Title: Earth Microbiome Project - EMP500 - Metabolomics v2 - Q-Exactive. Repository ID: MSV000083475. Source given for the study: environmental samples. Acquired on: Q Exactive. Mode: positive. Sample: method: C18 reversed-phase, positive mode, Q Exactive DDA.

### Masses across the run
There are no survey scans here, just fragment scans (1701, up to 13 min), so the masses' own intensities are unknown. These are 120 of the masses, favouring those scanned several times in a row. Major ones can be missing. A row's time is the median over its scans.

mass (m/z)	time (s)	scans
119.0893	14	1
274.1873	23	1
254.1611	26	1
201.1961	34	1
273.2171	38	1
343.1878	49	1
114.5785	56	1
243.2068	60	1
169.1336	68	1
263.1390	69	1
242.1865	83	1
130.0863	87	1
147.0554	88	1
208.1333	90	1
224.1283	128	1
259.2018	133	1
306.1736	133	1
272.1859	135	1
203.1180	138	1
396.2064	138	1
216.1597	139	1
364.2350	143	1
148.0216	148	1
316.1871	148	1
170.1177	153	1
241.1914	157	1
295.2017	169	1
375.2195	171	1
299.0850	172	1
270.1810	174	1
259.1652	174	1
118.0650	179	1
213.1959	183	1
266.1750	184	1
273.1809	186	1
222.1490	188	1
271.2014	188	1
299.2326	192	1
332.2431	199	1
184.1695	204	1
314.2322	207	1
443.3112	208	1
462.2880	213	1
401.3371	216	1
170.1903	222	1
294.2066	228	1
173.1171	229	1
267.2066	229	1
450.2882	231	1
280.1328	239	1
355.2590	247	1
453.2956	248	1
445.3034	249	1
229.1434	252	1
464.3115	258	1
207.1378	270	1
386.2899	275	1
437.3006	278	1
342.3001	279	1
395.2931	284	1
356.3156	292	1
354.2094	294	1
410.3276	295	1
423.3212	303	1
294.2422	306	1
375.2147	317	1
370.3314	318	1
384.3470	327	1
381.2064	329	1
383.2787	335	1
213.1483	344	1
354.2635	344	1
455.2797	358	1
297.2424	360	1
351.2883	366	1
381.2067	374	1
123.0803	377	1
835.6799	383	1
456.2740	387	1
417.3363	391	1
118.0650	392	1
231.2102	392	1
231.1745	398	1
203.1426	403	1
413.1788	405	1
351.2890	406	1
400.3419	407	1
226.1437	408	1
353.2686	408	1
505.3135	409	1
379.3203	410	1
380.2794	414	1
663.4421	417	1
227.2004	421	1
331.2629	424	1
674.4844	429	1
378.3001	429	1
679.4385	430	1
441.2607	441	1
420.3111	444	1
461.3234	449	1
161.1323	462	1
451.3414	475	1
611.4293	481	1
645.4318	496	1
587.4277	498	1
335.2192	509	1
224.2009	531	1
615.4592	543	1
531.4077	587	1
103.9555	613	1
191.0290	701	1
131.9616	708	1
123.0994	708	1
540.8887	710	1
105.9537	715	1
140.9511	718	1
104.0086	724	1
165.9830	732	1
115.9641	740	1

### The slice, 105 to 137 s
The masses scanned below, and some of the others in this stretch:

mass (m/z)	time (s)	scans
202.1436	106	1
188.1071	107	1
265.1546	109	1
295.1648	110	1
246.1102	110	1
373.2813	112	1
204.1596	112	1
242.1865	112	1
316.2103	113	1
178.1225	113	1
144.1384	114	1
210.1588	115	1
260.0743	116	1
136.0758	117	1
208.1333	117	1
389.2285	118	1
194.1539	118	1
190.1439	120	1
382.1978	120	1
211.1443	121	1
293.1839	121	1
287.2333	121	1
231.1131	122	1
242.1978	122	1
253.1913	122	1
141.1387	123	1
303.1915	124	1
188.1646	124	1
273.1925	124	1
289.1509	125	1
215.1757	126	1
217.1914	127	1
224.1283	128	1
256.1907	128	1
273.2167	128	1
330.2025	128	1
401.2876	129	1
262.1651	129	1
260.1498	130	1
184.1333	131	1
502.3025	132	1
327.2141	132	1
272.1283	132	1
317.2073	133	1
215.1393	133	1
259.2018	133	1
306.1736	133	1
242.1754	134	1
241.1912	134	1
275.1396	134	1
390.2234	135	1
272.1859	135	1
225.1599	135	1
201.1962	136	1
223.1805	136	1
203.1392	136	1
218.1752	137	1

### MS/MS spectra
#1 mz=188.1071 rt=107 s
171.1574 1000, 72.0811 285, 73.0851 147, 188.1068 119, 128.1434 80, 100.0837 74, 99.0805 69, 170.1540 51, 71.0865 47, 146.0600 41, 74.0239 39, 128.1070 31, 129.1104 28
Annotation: Best ion formula, uncertain: C12H14NO+. This scan alone may not settle the call. Some main peaks are unassigned, so the spectrum may be mixed.

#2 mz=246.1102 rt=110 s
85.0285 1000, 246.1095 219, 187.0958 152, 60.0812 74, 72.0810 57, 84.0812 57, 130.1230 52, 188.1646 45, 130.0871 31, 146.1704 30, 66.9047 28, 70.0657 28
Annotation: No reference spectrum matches. Ranked ion formulas (unconfirmed): C7H21NO6P+, score 0.48. Fragments with one fitting formula: 85.0285 C4H5O2+, 72.0810 C4H10N+, 60.0812 C3H10N+. Commonly read as 85.0285 (the acylcarnitine marker), though other structures fit.

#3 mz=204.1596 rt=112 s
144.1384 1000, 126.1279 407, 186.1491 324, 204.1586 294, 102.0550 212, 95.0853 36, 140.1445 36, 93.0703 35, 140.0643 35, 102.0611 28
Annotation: Likely formula C10H21NO3 ([M+H]+, ion C10H22NO3+). Estimated probability 0.98.
Peaks:
- m/z 102.0550 C4H8NO2+
- m/z 126.1279 C8H16N+
- m/z 144.1384 C8H18NO+
- m/z 186.1491 C10H20NO2+
- m/z 204.1586 C10H22NO3+ precursor

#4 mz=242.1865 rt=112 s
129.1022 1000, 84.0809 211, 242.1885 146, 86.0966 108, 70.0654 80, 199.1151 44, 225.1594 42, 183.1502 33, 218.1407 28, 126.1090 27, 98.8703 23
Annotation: Composition C12H24N3O2+; not identified further. Estimated probability 0.98.
Structure candidates, most likely first:
- isoleucyl-lysine, CCC(C)C(N)C(=O)NC(CCCCN)C(=O)O as [M+H-H2O]+ (6%)
- 3-(4-aminobutyl)-6-(2-methylpropyl)piperazine-2,5-dione, CC(C)CC1NC(=O)C(CCCCN)NC1=O as [M+H]+ (6%)
- none of these (88%)
Peaks:
- m/z 70.0654 C4H8N+
- m/z 84.0809 C5H10N+
- m/z 86.0966 C5H12N+
- m/z 129.1022 C6H13N2O+
- m/z 225.1594 C12H21N2O2+
- m/z 242.1885 C12H24N3O2+ precursor

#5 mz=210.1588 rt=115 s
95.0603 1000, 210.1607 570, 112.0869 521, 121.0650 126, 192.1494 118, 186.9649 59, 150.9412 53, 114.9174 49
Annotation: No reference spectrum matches. No formula scored well. Fragments with one fitting formula: 121.0650 C8H9O+, 112.0869 C5H10N3+, 95.0603 C5H7N2+.

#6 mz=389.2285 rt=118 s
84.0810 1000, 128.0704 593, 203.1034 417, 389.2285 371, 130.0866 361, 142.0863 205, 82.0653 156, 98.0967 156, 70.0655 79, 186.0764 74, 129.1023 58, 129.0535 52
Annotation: Likely formula C18H32N2O7 ([M+H]+, ion C18H33N2O7+). Estimated probability 0.94.
Peaks:
- m/z 70.0655 C4H8N+
- m/z 82.0653 C5H8N+
- m/z 84.0810 C5H10N+
- m/z 98.0967 C6H12N+
- m/z 128.0704 C6H10NO2+
- m/z 129.1023 C6H13N2O+
- m/z 130.0866 C6H12NO2+
- m/z 142.0863 C7H12NO2+
- m/z 186.0764 C8H12NO4+
- m/z 203.1034 C8H15N2O4+
- m/z 389.2285 C18H33N2O7+ precursor

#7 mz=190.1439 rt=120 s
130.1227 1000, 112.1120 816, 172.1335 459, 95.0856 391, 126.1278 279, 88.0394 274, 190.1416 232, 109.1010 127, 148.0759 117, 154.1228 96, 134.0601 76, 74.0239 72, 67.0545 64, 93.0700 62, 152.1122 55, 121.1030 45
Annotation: Likely formula C9H19NO3 ([M+H]+, ion C9H20NO3+). Estimated probability 0.98.
Structure candidates for C9H19NO3 [M+H]+, most likely first:
- CCCCCC(O)C(N)CC(=O)O (in silico) (19%)
- CCCCC(O)CC(N)CC(=O)O (in silico) (3%)
- none of these (78%)
Peaks:
- m/z 67.0545 C5H7+
- m/z 74.0239 C2H4NO2+
- m/z 88.0394 C3H6NO2+
- m/z 93.0700 C7H9+
- m/z 95.0856 C7H11+
- m/z 109.1010 C8H13+
- m/z 112.1120 C7H14N+
- m/z 126.1278 C8H16N+
- m/z 130.1227 C7H16NO+
- m/z 154.1228 C9H16NO+
- m/z 172.1335 C9H18NO2+
- m/z 190.1416 C9H20NO3+ precursor

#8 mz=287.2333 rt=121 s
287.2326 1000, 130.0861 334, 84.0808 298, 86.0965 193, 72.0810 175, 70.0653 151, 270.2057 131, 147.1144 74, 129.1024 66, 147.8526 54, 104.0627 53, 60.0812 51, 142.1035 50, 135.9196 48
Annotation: Likely formula C15H30N2O3 ([M+H]+, ion C15H31N2O3+). Estimated probability 0.82.
Peaks:
- m/z 60.0812 C3H10N+
- m/z 70.0653 C4H8N+
- m/z 72.0810 C4H10N+
- m/z 84.0808 C5H10N+
- m/z 86.0965 C5H12N+
- m/z 104.0627 C8H8+•
- m/z 129.1024 C6H13N2O+
- m/z 130.0861 C6H12NO2+
- m/z 270.2057 C15H28NO3+
- m/z 287.2326 C15H31N2O3+ precursor

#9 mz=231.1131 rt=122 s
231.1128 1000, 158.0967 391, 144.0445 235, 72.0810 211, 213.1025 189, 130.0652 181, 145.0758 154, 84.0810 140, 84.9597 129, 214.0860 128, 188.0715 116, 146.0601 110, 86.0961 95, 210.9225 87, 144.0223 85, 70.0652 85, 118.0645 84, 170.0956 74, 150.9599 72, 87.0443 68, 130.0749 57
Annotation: Best ion formula, uncertain: C13H15N2O2+. Estimated probability 0.78.
Peaks:
- m/z 70.0652 C4H8N+
- m/z 72.0810 C4H10N+
- m/z 84.0810 C5H10N+
- m/z 87.0443 C4H7O2+
- m/z 118.0645 C8H8N+
- m/z 130.0652 C9H8N+
- m/z 144.0445 C9H6NO+
- m/z 145.0758 C9H9N2+
- m/z 146.0601 C9H8NO+
- m/z 158.0967 C11H12N+
- m/z 170.0956 C12H12N+
- m/z 188.0715 C11H10NO2+
- m/z 213.1025 C13H13N2O+
- m/z 214.0860 C13H12NO2+
- m/z 231.1128 C13H15N2O2+ precursor

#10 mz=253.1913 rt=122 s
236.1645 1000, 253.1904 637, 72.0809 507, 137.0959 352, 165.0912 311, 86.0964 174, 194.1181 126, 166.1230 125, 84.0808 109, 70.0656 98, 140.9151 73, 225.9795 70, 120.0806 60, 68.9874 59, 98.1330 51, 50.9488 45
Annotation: Likely formula C14H24N2O2 ([M+H]+, ion C14H25N2O2+). Estimated probability 0.74.
Peaks:
- m/z 70.0656 C4H8N+
- m/z 72.0809 C4H10N+
- m/z 84.0808 C5H10N+
- m/z 86.0964 C5H12N+
- m/z 120.0806 C8H10N+
- m/z 137.0959 C9H13O+
- m/z 165.0912 C10H13O2+
- m/z 166.1230 C10H16NO+
- m/z 194.1181 C11H16NO2+
- m/z 236.1645 C14H22NO2+
- m/z 253.1904 C14H25N2O2+ precursor

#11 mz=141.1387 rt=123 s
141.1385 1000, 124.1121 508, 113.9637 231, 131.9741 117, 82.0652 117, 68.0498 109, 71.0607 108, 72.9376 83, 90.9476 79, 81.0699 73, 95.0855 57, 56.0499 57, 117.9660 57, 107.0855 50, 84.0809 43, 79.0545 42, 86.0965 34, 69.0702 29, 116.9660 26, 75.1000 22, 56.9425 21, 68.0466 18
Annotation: Composition C8H17N2+; not identified further. Estimated probability 0.99.
Peaks:
- m/z 56.0499 C3H6N+
- m/z 68.0498 C4H6N+
- m/z 69.0702 C5H9+
- m/z 71.0607 C3H7N2+
- m/z 81.0699 C6H9+
- m/z 82.0652 C5H8N+
- m/z 84.0809 C5H10N+
- m/z 86.0965 C5H12N+
- m/z 95.0855 C7H11+
- m/z 124.1121 C8H14N+
- m/z 141.1385 C8H17N2+ precursor

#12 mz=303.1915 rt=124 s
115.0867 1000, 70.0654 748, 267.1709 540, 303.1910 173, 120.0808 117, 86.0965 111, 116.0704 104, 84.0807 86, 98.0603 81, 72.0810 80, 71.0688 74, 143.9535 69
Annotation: Best ion formula, uncertain: C14H27N2O5+. Estimated probability 0.69.
Structure candidates for C14H26N2O5 [M+H]+, most likely first:
- 9-[[(1S)-4-amino-1-carboxybutyl]amino]-9-oxononanoic acid, NCCCC(NC(=O)CCCCCCCC(=O)O)C(=O)O (43%)
- none of these (57%)
Peaks:
- m/z 70.0654 C4H8N+
- m/z 72.0810 C4H10N+
- m/z 84.0807 C5H10N+
- m/z 86.0965 C5H12N+
- m/z 98.0603 C5H8NO+
- m/z 115.0867 C5H11N2O+
- m/z 116.0704 C5H10NO2+
- m/z 120.0808 C8H10N+
- m/z 267.1709 C14H23N2O3+
- m/z 303.1910 C14H27N2O5+ precursor

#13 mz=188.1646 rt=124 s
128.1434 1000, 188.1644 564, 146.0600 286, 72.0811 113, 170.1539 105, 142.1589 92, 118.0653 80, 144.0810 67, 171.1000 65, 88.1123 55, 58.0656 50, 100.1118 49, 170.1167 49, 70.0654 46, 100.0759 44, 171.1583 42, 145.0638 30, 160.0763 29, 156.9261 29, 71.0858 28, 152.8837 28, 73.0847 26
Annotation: Likely formula C10H21NO2 ([M+H]+, ion C10H22NO2+). Estimated probability 0.91.
Peaks:
- m/z 58.0656 C3H8N+
- m/z 70.0654 C4H8N+
- m/z 72.0811 C4H10N+
- m/z 88.1123 C5H14N+
- m/z 100.0759 C5H10NO+
- m/z 100.1118 C6H14N+
- m/z 128.1434 C8H18N+
- m/z 142.1589 C9H20N+
- m/z 170.1539 C10H20NO+
- m/z 188.1644 C10H22NO2+ precursor

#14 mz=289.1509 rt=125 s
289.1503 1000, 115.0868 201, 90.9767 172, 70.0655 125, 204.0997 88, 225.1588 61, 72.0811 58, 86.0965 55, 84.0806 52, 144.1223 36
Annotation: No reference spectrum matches. No formula scored well. Fragments with one fitting formula: 115.0868 C5H11N2O+, 86.0965 C5H12N+, 84.0806 C5H10N+, 72.0811 C4H10N+, 70.0655 C4H8N+. Commonly read as 86.0965 (leucine or isoleucine immonium), 84.0806 (lysine or pipecolate immonium), 70.0655 (proline immonium), though other structures fit.

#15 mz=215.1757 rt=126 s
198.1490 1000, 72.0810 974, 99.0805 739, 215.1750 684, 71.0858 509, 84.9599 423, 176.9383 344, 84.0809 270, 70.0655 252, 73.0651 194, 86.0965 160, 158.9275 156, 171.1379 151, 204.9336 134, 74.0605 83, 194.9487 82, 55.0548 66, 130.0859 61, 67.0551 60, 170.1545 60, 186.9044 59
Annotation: Likely formula C11H22N2O2 ([M+H]+, ion C11H23N2O2+). Estimated probability 0.96.
Structure candidates for C11H22N2O2 [M+H]+, most likely first:
- CCCCCC(=O)C(=O)NCCCCN (in silico) (18%)
- none of these (82%)
Peaks:
- m/z 55.0548 C4H7+
- m/z 67.0551 C5H7+
- m/z 70.0655 C4H8N+
- m/z 71.0858 C5H11+
- m/z 72.0810 C4H10N+
- m/z 73.0651 C4H9O+
- m/z 74.0605 C3H8NO+
- m/z 84.0809 C5H10N+
- m/z 86.0965 C5H12N+
- m/z 99.0805 C6H11O+
- m/z 130.0859 C6H12NO2+
- m/z 170.1545 C10H20NO+
- m/z 171.1379 C10H19O2+
- m/z 198.1490 C11H20NO2+
- m/z 215.1750 C11H23N2O2+ precursor

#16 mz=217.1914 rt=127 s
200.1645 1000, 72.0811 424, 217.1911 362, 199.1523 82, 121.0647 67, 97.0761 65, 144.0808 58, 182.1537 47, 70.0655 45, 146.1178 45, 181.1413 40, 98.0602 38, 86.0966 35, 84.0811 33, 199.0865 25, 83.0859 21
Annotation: Best ion formula, uncertain: C11H25N2O2+. Estimated probability 0.78.
Peaks:
- m/z 70.0655 C4H8N+
- m/z 72.0811 C4H10N+
- m/z 97.0761 C5H9N2+
- m/z 146.1178 C7H16NO2+
- m/z 182.1537 C11H20NO+
- m/z 200.1645 C11H22NO2+
- m/z 217.1911 C11H25N2O2+ precursor

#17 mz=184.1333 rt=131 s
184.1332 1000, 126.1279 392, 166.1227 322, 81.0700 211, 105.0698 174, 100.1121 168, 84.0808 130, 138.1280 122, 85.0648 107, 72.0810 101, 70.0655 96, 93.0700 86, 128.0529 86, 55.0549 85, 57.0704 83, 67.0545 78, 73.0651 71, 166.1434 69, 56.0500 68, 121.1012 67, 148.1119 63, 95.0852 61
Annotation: Composition C10H18NO2+; not identified further. Estimated probability 0.99.
Peaks:
- m/z 55.0549 C4H7+
- m/z 56.0500 C3H6N+
- m/z 57.0704 C4H9+
- m/z 67.0545 C5H7+
- m/z 70.0655 C4H8N+
- m/z 72.0810 C4H10N+
- m/z 73.0651 C4H9O+
- m/z 81.0700 C6H9+
- m/z 84.0808 C5H10N+
- m/z 85.0648 C5H9O+
- m/z 93.0700 C7H9+
- m/z 95.0852 C7H11+
- m/z 100.1121 C6H14N+
- m/z 105.0698 C8H9+
- m/z 126.1279 C8H16N+
- m/z 138.1280 C9H16N+
- m/z 148.1119 C10H14N+
- m/z 166.1227 C10H16NO+
- m/z 184.1332 C10H18NO2+ precursor

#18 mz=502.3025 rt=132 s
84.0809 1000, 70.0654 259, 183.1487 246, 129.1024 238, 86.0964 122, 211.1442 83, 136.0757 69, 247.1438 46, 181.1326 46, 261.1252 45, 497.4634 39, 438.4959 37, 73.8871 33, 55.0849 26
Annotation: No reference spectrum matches. Ranked ion formulas (unconfirmed): C26H40N5O5+, score 0.09. Fragments with one fitting formula: 136.0757 C8H10NO+, 129.1024 C6H13N2O+, 86.0964 C5H12N+, 84.0809 C5H10N+, 70.0654 C4H8N+. Commonly read as 84.0809 (lysine or pipecolate immonium), 70.0654 (proline immonium), though other structures fit.

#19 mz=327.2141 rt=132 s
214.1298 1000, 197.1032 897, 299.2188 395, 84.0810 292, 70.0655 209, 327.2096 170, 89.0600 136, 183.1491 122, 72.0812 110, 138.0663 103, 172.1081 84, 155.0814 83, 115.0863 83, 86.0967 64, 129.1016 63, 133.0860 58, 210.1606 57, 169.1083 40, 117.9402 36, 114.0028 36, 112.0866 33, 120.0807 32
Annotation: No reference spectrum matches. Ranked ion formulas (unconfirmed): C14H27N6O3+, score 0.13. Losses from the precursor: CO to 299.2188. Fragments with one fitting formula: 172.1081 C7H14N3O2+, 138.0663 C6H8N3O+, 133.0860 C6H13O3+, 115.0863 C5H11N2O+, 89.0600 C4H9O2+, 86.0967 C5H12N+, 84.0810 C5H10N+, 72.0812 C4H10N+, 70.0655 C4H8N+. Commonly read as 84.0810 (lysine or pipecolate immonium), 70.0655 (proline immonium), though other structures fit.

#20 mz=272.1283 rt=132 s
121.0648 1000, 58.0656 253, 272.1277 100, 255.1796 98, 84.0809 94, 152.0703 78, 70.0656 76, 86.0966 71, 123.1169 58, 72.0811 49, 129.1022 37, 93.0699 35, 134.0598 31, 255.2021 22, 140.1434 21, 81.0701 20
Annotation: Composition C16H18NO3+; not identified further. Estimated probability 1.00.
Peaks:
- m/z 58.0656 C3H8N+
- m/z 70.0656 C4H8N+
- m/z 72.0811 C4H10N+
- m/z 84.0809 C5H10N+
- m/z 86.0966 C5H12N+
- m/z 121.0648 C8H9O+
- m/z 152.0703 C8H10NO2+
- m/z 272.1277 C16H18NO3+ precursor

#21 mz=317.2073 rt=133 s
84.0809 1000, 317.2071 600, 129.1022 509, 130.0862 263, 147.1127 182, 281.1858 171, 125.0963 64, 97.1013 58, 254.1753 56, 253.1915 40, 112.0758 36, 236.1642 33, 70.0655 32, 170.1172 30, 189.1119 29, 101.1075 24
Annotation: Likely formula C15H28N2O5 ([M+H]+, ion C15H29N2O5+). Estimated probability 0.97.
Structure candidates for C15H28N2O5 [M+H]+, most likely first:
- 9-[[(1S)-5-amino-1-carboxypentyl]amino]-9-oxononanoic acid, NCCCCC(NC(=O)CCCCCCCC(=O)O)C(=O)O (in silico) (13%)
- 9-[[(5S)-5-amino-5-carboxypentyl]amino]-9-oxononanoic acid, NC(CCCCNC(=O)CCCCCCCC(=O)O)C(=O)O (8%)
- none of these (79%)
Peaks:
- m/z 84.0809 C5H10N+
- m/z 97.1013 C7H13+
- m/z 125.0963 C8H13O+
- m/z 129.1022 C6H13N2O+
- m/z 130.0862 C6H12NO2+
- m/z 147.1127 C6H15N2O2+
- m/z 254.1753 C14H24NO3+
- m/z 281.1858 C15H25N2O3+
- m/z 317.2071 C15H29N2O5+ precursor

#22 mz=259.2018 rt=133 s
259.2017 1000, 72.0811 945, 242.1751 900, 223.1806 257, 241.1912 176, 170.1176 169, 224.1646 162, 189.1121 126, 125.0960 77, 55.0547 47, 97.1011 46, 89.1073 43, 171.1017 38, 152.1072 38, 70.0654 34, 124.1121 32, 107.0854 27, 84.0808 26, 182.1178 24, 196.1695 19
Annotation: Likely formula C13H26N2O3 ([M+H]+, ion C13H27N2O3+). Estimated probability 0.99.
Structure candidates for C13H26N2O3 [M+H]+, most likely first:
- NCCCCNC(=O)CCCCCCCC(=O)O (in silico) (19%)
- none of these (81%)
Peaks:
- m/z 55.0547 C4H7+
- m/z 72.0811 C4H10N+
- m/z 89.1073 C4H13N2+
- m/z 97.1011 C7H13+
- m/z 125.0960 C8H13O+
- m/z 170.1176 C9H16NO2+
- m/z 171.1017 C9H15O3+
- m/z 223.1806 C13H23N2O+
- m/z 224.1646 C13H22NO2+
- m/z 241.1912 C13H25N2O2+
- m/z 242.1751 C13H24NO3+
- m/z 259.2017 C13H27N2O3+ precursor

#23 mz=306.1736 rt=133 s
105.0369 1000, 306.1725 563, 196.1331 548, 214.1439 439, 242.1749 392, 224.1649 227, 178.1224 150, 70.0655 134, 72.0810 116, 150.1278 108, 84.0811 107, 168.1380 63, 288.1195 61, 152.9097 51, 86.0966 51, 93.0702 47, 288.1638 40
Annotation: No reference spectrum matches. Ranked ion formulas (unconfirmed): C14H28NO4S+, score 0.84. Top candidate: [M+H]+ of C14H27NO4S. Assuming C14H28NO4S+: fragment formulas: 242.1749 C13H24NO3+, 224.1649 C13H22NO2+, 214.1439 C11H20NO3+, 196.1331 C11H18NO2+, 178.1224 C11H16NO+, 168.1380 C10H18NO+, 150.1278 C10H16N+, 105.0369 C4H9OS+, 93.0702 C7H9+, 86.0966 C5H12N+, 84.0811 C5H10N+, 72.0810 C4H10N+, 70.0655 C4H8N+.

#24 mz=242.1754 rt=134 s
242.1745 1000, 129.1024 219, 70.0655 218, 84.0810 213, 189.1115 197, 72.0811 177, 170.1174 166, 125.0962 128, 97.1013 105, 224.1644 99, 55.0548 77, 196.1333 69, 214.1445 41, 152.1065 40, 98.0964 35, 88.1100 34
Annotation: Comes out with scan 22, and together they fit one molecule, C13H26N2O3, as [M+H]+ there and [M+H-NH3]+ here. From this scan alone: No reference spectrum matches. No formula scored well. Losses from the precursor: H2O to 224.1644, C2H4 to 214.1445, C2H6O to 196.1333. Fragments with one fitting formula: 170.1174 C9H16NO2+, 152.1065 C9H14NO+, 125.0962 C8H13O+, 98.0964 C6H12N+, 97.1013 C7H13+, 84.0810 C5H10N+, 72.0811 C4H10N+, 70.0655 C4H8N+. Commonly read as 84.0810 (lysine or pipecolate immonium), 70.0655 (proline immonium), though other structures fit.

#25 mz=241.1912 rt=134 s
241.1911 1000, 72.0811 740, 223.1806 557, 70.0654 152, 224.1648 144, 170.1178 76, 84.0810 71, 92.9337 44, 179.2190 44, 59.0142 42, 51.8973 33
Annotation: Elutes with scan 22, and the two masses fit one molecule, C13H26N2O3, as [M+H]+ there and [M+H-H2O]+ here. The ion is then C13H25N2O2+.
Peaks:
- m/z 70.0654 C4H8N+
- m/z 72.0811 C4H10N+
- m/z 84.0810 C5H10N+
- m/z 170.1178 C9H16NO2+
- m/z 223.1806 C13H23N2O+
- m/z 224.1648 C13H22NO2+
- m/z 241.1911 C13H25N2O2+ precursor

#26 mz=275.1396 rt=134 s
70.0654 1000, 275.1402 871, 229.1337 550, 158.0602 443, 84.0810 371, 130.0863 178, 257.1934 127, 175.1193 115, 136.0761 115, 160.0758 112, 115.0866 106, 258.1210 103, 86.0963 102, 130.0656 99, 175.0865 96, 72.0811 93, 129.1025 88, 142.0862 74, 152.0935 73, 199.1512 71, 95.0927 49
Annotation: Best ion formula, uncertain: C15H19N2O3+. This scan alone may not settle the call. Estimated probability 0.65.
Peaks:
- m/z 70.0654 C4H8N+
- m/z 72.0811 C4H10N+
- m/z 84.0810 C5H10N+
- m/z 86.0963 C5H12N+
- m/z 115.0866 C5H11N2O+
- m/z 129.1025 C6H13N2O+
- m/z 130.0656 C9H8N+
- m/z 130.0863 C6H12NO2+
- m/z 136.0761 C8H10NO+
- m/z 142.0862 C7H12NO2+
- m/z 158.0602 C10H8NO+
- m/z 160.0758 C10H10NO+
- m/z 175.0865 C10H11N2O+
- m/z 229.1337 C14H17N2O+
- m/z 275.1402 C15H19N2O3+ precursor

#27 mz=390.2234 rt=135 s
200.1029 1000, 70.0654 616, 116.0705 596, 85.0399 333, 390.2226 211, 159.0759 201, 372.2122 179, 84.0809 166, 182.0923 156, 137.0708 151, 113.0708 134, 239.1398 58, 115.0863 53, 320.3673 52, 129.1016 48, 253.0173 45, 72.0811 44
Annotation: Best ion formula, uncertain: C17H32N3O7+. Estimated probability 0.79.
Peaks:
- m/z 70.0654 C4H8N+
- m/z 72.0811 C4H10N+
- m/z 84.0809 C5H10N+
- m/z 85.0399 C3H5N2O+
- m/z 113.0708 C5H9N2O+
- m/z 115.0863 C5H11N2O+
- m/z 116.0705 C5H10NO2+
- m/z 129.1016 C6H13N2O+
- m/z 137.0708 C7H9N2O+
- m/z 159.0759 C6H11N2O3+
- m/z 182.0923 C8H12N3O2+
- m/z 200.1029 C8H14N3O3+
- m/z 239.1398 C12H19N2O3+
- m/z 372.2122 C17H30N3O6+
- m/z 390.2226 C17H32N3O7+ precursor

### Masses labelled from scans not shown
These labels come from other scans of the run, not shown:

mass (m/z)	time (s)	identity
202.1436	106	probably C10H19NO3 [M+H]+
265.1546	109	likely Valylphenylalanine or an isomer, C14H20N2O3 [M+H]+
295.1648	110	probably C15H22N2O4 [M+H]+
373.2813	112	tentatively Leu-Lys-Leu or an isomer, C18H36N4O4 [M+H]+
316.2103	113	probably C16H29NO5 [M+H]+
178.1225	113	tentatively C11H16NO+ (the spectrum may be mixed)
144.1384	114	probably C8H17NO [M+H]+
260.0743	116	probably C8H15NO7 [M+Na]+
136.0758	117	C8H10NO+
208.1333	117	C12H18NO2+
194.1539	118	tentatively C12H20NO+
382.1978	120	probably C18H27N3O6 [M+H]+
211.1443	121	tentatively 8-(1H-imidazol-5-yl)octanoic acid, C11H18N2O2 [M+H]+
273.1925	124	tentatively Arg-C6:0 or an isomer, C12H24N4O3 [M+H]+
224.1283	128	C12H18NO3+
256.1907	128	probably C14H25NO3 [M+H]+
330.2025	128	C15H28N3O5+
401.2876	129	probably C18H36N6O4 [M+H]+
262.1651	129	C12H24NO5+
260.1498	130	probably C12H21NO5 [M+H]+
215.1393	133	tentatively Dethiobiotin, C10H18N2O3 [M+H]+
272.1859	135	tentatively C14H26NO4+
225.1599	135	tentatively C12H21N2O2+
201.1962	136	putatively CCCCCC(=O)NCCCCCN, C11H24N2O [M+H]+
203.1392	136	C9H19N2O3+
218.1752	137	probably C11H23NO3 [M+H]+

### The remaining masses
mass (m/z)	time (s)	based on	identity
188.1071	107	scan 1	tentatively C12H14NO+ (the spectrum may be mixed)
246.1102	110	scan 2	unassigned
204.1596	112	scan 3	probably C10H21NO3 [M+H]+
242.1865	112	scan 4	C12H24N3O2+
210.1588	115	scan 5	unassigned
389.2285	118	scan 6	probably C18H32N2O7 [M+H]+
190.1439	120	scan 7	probably C9H19NO3 [M+H]+
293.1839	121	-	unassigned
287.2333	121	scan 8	probably C15H30N2O3 [M+H]+
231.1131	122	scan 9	tentatively C13H15N2O2+
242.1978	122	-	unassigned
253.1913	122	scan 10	probably C14H24N2O2 [M+H]+
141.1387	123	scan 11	C8H17N2+
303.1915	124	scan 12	tentatively C14H27N2O5+
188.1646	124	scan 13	probably C10H21NO2 [M+H]+
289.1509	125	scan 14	unassigned
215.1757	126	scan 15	probably C11H22N2O2 [M+H]+
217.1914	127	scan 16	tentatively C11H25N2O2+
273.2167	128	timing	probably [M+NH4]+ of the molecule that gives 256.1907 (C14H25NO3)
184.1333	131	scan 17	C10H18NO2+
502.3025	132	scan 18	unassigned
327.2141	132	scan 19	unassigned
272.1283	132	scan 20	C16H18NO3+
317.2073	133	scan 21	probably C15H28N2O5 [M+H]+
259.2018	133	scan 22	probably C13H26N2O3 [M+H]+
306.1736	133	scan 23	unassigned
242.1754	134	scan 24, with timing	probably [M+H-NH3]+ of the molecule that gives 259.2018 (C13H26N2O3)
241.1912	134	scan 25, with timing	probably [M+H-H2O]+ of the molecule that gives 259.2018 (C13H26N2O3)
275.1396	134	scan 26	tentatively C15H19N2O3+
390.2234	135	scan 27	tentatively C17H32N3O7+
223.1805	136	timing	probably [M+H-2H2O]+ of the molecule that gives 259.2018 (C13H26N2O3)

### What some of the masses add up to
- At 128 s, 2 masses probably come from one molecule, C14H25NO3: 256.1907 [M+H]+ and 273.2167 [M+NH4]+.
- At 133 s, 4 masses probably come from one molecule, C13H26N2O3: 259.2018 [M+H]+, 241.1912 [M+H-H2O]+, 223.1805 [M+H-2H2O]+ and 242.1754 [M+H-NH3]+.